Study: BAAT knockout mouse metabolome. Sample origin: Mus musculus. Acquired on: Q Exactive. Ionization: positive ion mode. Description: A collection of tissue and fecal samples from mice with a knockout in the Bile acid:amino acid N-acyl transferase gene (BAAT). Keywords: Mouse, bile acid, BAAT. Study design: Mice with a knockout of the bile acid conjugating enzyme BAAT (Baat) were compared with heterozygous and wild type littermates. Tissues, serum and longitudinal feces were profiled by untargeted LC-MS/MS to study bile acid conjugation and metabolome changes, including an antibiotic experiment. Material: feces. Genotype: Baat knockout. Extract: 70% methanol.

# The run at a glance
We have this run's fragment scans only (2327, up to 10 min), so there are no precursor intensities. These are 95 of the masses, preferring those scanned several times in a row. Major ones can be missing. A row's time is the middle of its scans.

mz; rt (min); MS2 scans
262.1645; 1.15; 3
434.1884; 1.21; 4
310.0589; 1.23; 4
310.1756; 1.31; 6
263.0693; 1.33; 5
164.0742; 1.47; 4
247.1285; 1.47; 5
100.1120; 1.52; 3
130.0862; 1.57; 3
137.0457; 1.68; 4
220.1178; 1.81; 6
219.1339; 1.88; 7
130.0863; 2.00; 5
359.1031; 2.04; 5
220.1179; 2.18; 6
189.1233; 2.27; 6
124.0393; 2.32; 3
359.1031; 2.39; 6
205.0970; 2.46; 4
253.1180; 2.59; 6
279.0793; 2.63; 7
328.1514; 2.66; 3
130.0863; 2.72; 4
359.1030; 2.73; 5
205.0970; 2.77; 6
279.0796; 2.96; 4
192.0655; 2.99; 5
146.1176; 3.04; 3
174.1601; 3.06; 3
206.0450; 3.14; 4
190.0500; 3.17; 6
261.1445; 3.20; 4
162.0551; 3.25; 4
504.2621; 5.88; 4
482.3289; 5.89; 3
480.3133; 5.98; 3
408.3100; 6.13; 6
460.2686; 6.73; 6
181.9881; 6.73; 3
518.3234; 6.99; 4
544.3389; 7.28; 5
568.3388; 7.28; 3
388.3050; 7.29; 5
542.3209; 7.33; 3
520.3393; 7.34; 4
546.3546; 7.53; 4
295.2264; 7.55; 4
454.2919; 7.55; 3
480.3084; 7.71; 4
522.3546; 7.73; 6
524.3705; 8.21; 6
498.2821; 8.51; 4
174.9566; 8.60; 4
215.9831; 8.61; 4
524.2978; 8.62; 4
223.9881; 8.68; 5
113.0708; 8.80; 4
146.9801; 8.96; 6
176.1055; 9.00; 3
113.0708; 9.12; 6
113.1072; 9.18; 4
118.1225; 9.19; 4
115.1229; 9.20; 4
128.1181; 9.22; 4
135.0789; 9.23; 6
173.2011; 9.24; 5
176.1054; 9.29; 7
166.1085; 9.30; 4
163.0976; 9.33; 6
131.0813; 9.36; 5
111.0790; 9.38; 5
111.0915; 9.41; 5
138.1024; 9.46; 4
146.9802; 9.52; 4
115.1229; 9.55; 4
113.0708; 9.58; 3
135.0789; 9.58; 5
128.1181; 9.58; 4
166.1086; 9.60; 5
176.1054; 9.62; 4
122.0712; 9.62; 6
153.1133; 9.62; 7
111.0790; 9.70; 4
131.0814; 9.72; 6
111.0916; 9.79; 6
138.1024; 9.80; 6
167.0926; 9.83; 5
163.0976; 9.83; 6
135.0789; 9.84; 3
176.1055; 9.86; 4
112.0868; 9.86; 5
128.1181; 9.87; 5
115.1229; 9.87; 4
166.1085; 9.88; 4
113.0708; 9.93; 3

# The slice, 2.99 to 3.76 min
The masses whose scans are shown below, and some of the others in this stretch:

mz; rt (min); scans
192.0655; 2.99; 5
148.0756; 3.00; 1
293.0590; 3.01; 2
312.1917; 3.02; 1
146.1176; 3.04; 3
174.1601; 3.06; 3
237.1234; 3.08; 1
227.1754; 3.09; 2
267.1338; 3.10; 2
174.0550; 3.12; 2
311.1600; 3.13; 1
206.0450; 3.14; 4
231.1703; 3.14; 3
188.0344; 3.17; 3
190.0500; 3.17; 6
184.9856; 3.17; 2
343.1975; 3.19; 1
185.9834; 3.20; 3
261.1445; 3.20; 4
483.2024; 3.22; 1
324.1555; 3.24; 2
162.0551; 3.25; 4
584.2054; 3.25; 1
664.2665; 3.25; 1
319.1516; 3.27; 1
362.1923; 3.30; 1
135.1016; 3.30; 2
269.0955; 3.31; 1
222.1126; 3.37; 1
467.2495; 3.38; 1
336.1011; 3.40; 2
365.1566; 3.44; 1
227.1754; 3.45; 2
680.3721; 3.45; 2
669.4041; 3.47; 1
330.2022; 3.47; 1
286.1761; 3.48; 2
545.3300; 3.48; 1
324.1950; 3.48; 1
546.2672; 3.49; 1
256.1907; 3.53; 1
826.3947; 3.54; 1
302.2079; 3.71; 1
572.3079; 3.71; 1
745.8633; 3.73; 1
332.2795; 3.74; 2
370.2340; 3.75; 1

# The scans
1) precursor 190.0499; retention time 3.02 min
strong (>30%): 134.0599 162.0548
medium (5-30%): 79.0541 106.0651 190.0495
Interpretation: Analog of 6-Amino-2H-chromen-2-one (Nc1ccc2oc(=O)ccc2c1); mass difference +27.9949, +CO. That gives C10H7NO3 ([M+H]+). The formula is firmer than the structure.
Peak formulas, by exact mass: 106.0651 C7H8N+ (loss of C3O3); 134.0599 C8H8NO+ (loss of C2O2); 162.0548 C9H8NO2+ (loss of CO); 190.0495 precursor

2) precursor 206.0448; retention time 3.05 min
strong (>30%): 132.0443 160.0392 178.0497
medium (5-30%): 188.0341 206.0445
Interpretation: [M+H]+ of C10H7NO4; best candidate, uncertain: xanthurenic acid, O=C(O)c1cc(O)c2cccc(O)c2n1. Confidence 0.64.
Candidates for C10H7NO4 [M+H]+, with the chance of each: xanthurenic acid, O=C(O)c1cc(O)c2cccc(O)c2n1 0.64; something else 0.36
Peak formulas, by exact mass: 132.0443 C8H6NO+ (loss of C2H2O3); 160.0392 C9H6NO2+ (loss of CH2O2); 178.0497 C9H8NO3+ (loss of CO); 188.0341 C10H6NO3+ (loss of H2O); 206.0445 precursor

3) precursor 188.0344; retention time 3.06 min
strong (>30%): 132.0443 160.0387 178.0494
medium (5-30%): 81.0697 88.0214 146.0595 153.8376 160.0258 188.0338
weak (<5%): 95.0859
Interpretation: Appears at about the same time as scan 2, and together they fit one molecule, C10H7NO4, as [M+H]+ there and [M+H-H2O]+ here. Without that clue: Reads as calcium adduct ion (CaC4H10N3O3+). Confidence 0.70.

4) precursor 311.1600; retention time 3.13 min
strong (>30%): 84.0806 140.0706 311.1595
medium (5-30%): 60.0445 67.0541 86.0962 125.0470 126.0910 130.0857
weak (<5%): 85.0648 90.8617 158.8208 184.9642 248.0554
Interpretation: C15H23N2O5+; most likely C15H22N2O5 as [M+H]+. No structure assigned. Confidence 0.87.
Peak formulas, by exact mass: 60.0445 C2H6NO+; 67.0541 C5H7+; 84.0806 C5H10N+; 85.0648 C5H9O+; 86.0962 C5H12N+; 125.0470 C6H7NO2+•; 126.0910 C7H12NO+; 130.0857 C6H12NO2+; 140.0706 C7H10NO2+; 311.1595 precursor

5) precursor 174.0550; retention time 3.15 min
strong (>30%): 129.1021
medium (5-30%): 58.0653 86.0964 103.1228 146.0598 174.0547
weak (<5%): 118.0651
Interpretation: The ion is C10H8NO2+. A better scan would help confirm this. Some main peaks are unassigned, so the spectrum may be mixed.

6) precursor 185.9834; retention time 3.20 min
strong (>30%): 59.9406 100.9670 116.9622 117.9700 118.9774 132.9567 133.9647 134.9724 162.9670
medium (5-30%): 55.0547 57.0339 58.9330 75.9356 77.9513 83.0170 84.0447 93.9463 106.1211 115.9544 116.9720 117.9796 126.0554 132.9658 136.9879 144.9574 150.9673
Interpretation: Reads as inorganic or metal-containing ion. Confidence 0.80.

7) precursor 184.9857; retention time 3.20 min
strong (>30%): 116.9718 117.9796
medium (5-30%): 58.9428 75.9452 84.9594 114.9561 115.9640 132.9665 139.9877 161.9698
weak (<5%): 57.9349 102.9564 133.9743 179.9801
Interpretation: Reads as inorganic or metal-containing ion. Confidence 0.80.

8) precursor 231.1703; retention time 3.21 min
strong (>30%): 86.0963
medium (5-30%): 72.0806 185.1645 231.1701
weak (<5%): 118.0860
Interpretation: [M+H]+ of C11H22N2O3; a weak lead is H-Ile-Val-OH, CCC(C)C(N)C(=O)NC(C(=O)O)C(C)C or something close to it. Confidence 0.52. Likely class: Carboxylic acids and derivatives.
Peak formulas, by exact mass: 72.0806 C4H10N+; 86.0963 C5H12N+; 118.0860 C5H12NO2+; 185.1645 C10H21N2O+ (loss of CH2O2); 231.1701 precursor

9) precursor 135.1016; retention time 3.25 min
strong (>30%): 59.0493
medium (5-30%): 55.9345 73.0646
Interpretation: Likely Diglyme, COCCOCCOC (C6H14O3, [M+H]+). Confidence 0.73.
Candidates for C6H14O3 [M+H]+, with the chance of each: Diglyme, COCCOCCOC 0.73; something else 0.27
Peak formulas, by exact mass: 59.0493 C3H7O+ (loss of C3H8O2); 73.0646 C4H9O+ (loss of C2H6O2)

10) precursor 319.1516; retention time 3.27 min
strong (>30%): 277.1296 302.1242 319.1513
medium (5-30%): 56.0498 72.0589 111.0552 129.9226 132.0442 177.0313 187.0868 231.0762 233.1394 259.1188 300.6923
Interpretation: Best ion formula, uncertain: C14H19N6O3+. Confidence 0.77.
Peak formulas, by exact mass: 56.0498 C3H6N+; 111.0552 C5H7N2O+; 132.0442 C8H6NO+; 187.0868 C11H11N2O+; 231.0762 C12H11N2O3+ (loss of C2H8N4); 233.1394 C12H17N4O+ (loss of C2H2N2O2); 259.1188 C13H15N4O2+ (loss of CH4N2O); 277.1296 C13H17N4O3+ (loss of CH2N2); 302.1242 C14H16N5O3+ (loss of NH3); 319.1513 precursor

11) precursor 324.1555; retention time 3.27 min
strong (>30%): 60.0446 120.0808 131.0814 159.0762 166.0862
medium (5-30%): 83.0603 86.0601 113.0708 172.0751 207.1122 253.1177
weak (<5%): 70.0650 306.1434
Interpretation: [M+H]+ of C15H21N3O5; probably Ala-Ser-Phe, CC(N)C(=O)NC(CO)C(=O)NC(Cc1ccccc1)C(=O)O or a near isomer. Confidence 0.77. Likely class: Polypeptides.
Peak formulas, by exact mass: 60.0446 C2H6NO+; 70.0650 C4H8N+; 83.0603 C4H7N2+; 86.0601 C4H8NO+; 113.0708 C5H9N2O+; 120.0808 C8H10N+; 131.0814 C5H11N2O2+; 159.0762 C6H11N2O3+; 166.0862 C9H12NO2+; 172.0751 C11H10NO+; 207.1122 C11H15N2O2+; 253.1177 C12H17N2O4+ (loss of C3H5NO); 306.1434 C15H20N3O4+ (loss of H2O)

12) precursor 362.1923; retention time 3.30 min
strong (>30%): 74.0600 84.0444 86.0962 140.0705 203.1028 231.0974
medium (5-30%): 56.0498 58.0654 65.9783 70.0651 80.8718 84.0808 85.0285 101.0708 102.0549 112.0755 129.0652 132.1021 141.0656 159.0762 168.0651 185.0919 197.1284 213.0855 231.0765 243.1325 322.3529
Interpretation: C15H28N3O7+; most likely C15H27N3O7 as [M+H]+. No structure assigned. Confidence 0.99.
Candidates for C15H27N3O7 [M+H]+, with the chance of each: Thr-Glu-Leu, CC(C)CC(NC(=O)C(CCC(=O)O)NC(=O)C(N)C(C)O)C(=O)O 0.25; Thr-Glu-Ile, CCC(C)C(NC(=O)C(CCC(=O)O)NC(=O)C(N)C(C)O)C(=O)O 0.09; something else 0.66
Peak formulas, by exact mass: 56.0498 C3H6N+; 58.0654 C3H8N+; 70.0651 C4H8N+; 74.0600 C3H8NO+; 84.0444 C4H6NO+; 84.0808 C5H10N+; 85.0285 C4H5O2+; 86.0962 C5H12N+; 101.0708 C4H9N2O+; 102.0549 C4H8NO2+; 112.0755 C6H10NO+; 129.0652 C5H9N2O2+; 132.1021 C6H14NO2+; 140.0705 C7H10NO2+; 141.0656 C6H9N2O2+; 159.0762 C6H11N2O3+; 168.0651 C8H10NO3+; 185.0919 C8H13N2O3+; 197.1284 C10H17N2O2+; 203.1028 C8H15N2O4+; 231.0765 C12H11N2O3+; 231.0974 C9H15N2O5+

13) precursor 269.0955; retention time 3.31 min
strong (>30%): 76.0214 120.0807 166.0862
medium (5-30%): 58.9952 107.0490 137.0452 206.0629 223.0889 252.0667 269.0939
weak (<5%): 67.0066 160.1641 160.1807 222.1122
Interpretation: [M+H]+ of C12H16N2O3S; probably Cysteinyl-phenylalanine, NC(CS)C(=O)NC(Cc1ccccc1)C(=O)O or a near isomer. Confidence 0.78.
Peak formulas, by exact mass: 58.9952 C2H3S+; 76.0214 C2H6NS+; 107.0490 C7H7O+; 120.0807 C8H10N+; 166.0862 C9H12NO2+; 206.0629 C11H12NOS+ (loss of CH5NO2); 222.1122 C12H16NO3+ (loss of HNS); 223.0889 C11H15N2OS+ (loss of CH2O2); 269.0939 precursor

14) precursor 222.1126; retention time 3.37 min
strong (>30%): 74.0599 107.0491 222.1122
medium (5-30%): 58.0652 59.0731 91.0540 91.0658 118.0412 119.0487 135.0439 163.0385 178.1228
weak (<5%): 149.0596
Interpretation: C12H16NO3+; most likely C12H15NO3 as [M+H]+. No structure assigned. Confidence 0.76.
Peak formulas, by exact mass: 58.0652 C3H8N+; 74.0599 C3H8NO+; 91.0540 C7H7+; 107.0491 C7H7O+; 119.0487 C8H7O+; 135.0439 C8H7O2+ (loss of C4H9NO); 149.0596 C9H9O2+ (loss of C3H7NO); 163.0385 C9H7O3+ (loss of C3H9N); 178.1228 C11H16NO+ (loss of CO2); 222.1122 precursor

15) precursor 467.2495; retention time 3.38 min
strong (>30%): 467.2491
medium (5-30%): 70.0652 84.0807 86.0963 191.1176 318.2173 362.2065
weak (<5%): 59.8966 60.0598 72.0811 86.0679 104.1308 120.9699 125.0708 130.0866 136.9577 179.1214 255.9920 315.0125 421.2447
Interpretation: Best ion formula, uncertain: C22H35N4O7+. A better scan would help confirm this. Confidence 0.74.
Peak formulas, by exact mass: 70.0652 C4H8N+; 72.0811 C4H10N+; 84.0807 C5H10N+; 86.0963 C5H12N+; 125.0708 C6H9N2O+; 130.0866 C6H12NO2+; 191.1176 C11H15N2O+; 318.2173 C18H28N3O2+; 362.2065 C19H28N3O4+; 421.2447 C21H33N4O5+ (loss of CH2O2); 467.2491 precursor

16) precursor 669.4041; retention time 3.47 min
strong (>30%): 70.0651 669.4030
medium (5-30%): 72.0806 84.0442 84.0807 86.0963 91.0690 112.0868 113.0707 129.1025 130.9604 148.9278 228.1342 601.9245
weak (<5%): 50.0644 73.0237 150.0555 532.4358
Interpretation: Best ion formula, uncertain: C29H53N10O8+. Another ion of the same compound would help confirm this. Confidence 0.72.
Peak formulas, by exact mass: 70.0651 C4H8N+; 72.0806 C4H10N+; 84.0442 C4H6NO+; 84.0807 C5H10N+; 86.0963 C5H12N+; 112.0868 C5H10N3+; 113.0707 C5H9N2O+; 129.1025 C6H13N2O+; 150.0555 C8H8NO2+; 228.1342 C10H18N3O3+; 669.4030 precursor

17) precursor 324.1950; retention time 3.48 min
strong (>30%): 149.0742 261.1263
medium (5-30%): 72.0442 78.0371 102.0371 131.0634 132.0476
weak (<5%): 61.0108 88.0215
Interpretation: Candidate ion formulas, none certain: C13H30N3O4S+ 0.57. Top candidate: [M+H]+ of C13H29N3O4S. Under C13H30N3O4S+: assigned product ions: 261.1263 C11H21N2O3S+, 149.0742 C5H13N2OS+, 132.0476 C5H10NOS+, 131.0634 C5H11N2S+, 102.0371 C4H8NS+, 88.0215 C3H6NS+, 78.0371 C2H8NS+, 72.0442 C3H6NO+, 61.0108 C2H5S+.

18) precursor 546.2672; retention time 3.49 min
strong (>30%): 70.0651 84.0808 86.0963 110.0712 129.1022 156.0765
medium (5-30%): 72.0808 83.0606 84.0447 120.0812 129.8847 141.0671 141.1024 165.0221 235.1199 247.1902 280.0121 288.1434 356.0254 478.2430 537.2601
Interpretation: Low-mass fragments fit 156.0765 C6H10N3O2+, 141.1024 C7H13N2O+, 129.1022 C6H13N2O+, 110.0712 C5H8N3+, 86.0963 C5H12N+, 84.0808 C5H10N+, 84.0447 C4H6NO+, 83.0606 C4H7N2+, 72.0808 C4H10N+, 70.0651 C4H8N+. Often a marker: 110.0712 (histidine immonium), 86.0963 (leucine or isoleucine immonium), 84.0808 (lysine or pipecolate immonium); isomers are possible.

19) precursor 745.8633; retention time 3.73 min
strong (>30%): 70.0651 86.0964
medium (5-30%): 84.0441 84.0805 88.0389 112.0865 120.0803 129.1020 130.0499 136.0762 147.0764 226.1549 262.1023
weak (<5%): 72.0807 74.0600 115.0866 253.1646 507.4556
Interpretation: Low-mass fragments fit 147.0764 C5H11N2O3+, 130.0499 C5H8NO3+, 129.1020 C6H13N2O+, 120.0803 C8H10N+, 112.0865 C5H10N3+, 88.0389 C3H6NO2+, 86.0964 C5H12N+, 84.0805 C5H10N+, 84.0441 C4H6NO+, 70.0651 C4H8N+. Often a marker: 86.0964 (leucine or isoleucine immonium), 84.0805 (lysine or pipecolate immonium), 84.0441 (glutamate or glutamine fragment); isomers are possible.

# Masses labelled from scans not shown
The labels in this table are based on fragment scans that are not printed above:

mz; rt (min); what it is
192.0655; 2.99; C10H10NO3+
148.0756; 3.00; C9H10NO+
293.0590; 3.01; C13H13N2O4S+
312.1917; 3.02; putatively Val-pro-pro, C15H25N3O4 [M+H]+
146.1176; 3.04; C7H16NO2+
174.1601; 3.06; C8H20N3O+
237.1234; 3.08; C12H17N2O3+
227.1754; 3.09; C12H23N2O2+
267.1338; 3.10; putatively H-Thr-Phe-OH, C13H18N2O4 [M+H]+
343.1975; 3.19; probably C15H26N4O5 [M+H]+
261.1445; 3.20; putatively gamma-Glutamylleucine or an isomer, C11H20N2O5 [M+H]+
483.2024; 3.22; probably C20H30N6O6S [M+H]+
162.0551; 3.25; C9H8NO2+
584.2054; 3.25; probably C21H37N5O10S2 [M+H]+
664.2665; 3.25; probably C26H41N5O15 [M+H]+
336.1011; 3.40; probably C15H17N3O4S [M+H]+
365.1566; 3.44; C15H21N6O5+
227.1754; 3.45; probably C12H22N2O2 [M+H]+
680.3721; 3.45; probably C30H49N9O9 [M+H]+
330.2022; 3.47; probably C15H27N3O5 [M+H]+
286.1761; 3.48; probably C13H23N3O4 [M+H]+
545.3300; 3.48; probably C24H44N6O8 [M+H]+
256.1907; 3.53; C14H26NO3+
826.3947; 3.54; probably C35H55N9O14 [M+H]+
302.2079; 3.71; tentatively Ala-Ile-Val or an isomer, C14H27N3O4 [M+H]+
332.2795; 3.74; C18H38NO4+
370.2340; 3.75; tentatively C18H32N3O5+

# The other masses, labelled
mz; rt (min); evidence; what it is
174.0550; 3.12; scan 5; probably C10H8NO2+ (the spectrum may be mixed)
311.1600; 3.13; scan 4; probably C15H22N2O5 [M+H]+
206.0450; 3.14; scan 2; tentatively xanthurenic acid, C10H7NO4 [M+H]+
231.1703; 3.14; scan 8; tentatively H-Ile-Val-OH or an isomer, C11H22N2O3 [M+H]+
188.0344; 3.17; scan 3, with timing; probably [M+H-H2O]+ of the molecule that gives 206.0450 (tentatively xanthurenic acid)
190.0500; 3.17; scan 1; probably C10H7NO3 [M+H]+
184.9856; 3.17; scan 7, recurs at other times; probably an inorganic or metal-containing ion (perhaps background, or a peak's tail)
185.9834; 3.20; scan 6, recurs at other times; probably an inorganic or metal-containing ion (perhaps background, or a peak's tail)
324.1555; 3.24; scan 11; likely Ala-Ser-Phe or an isomer, C15H21N3O5 [M+H]+
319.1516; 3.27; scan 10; tentatively C14H19N6O3+
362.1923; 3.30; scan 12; probably C15H27N3O7 [M+H]+
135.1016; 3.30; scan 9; likely Diglyme, C6H14O3 [M+H]+, usually a lab contaminant
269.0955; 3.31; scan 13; likely Cysteinyl-phenylalanine or an isomer, C12H16N2O3S [M+H]+
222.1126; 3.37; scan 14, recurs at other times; probably C12H15NO3 [M+H]+ (perhaps background, or a peak's tail)
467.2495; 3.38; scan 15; tentatively C22H35N4O7+
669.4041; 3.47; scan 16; tentatively C29H53N10O8+
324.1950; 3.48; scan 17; not assigned
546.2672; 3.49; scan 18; not assigned
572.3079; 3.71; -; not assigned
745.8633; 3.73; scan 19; not assigned

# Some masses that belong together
- At 3.14 min, 2 masses probably come from one molecule, tentatively xanthurenic acid (C10H7NO4): 206.0450 [M+H]+ and 188.0344 [M+H-H2O]+.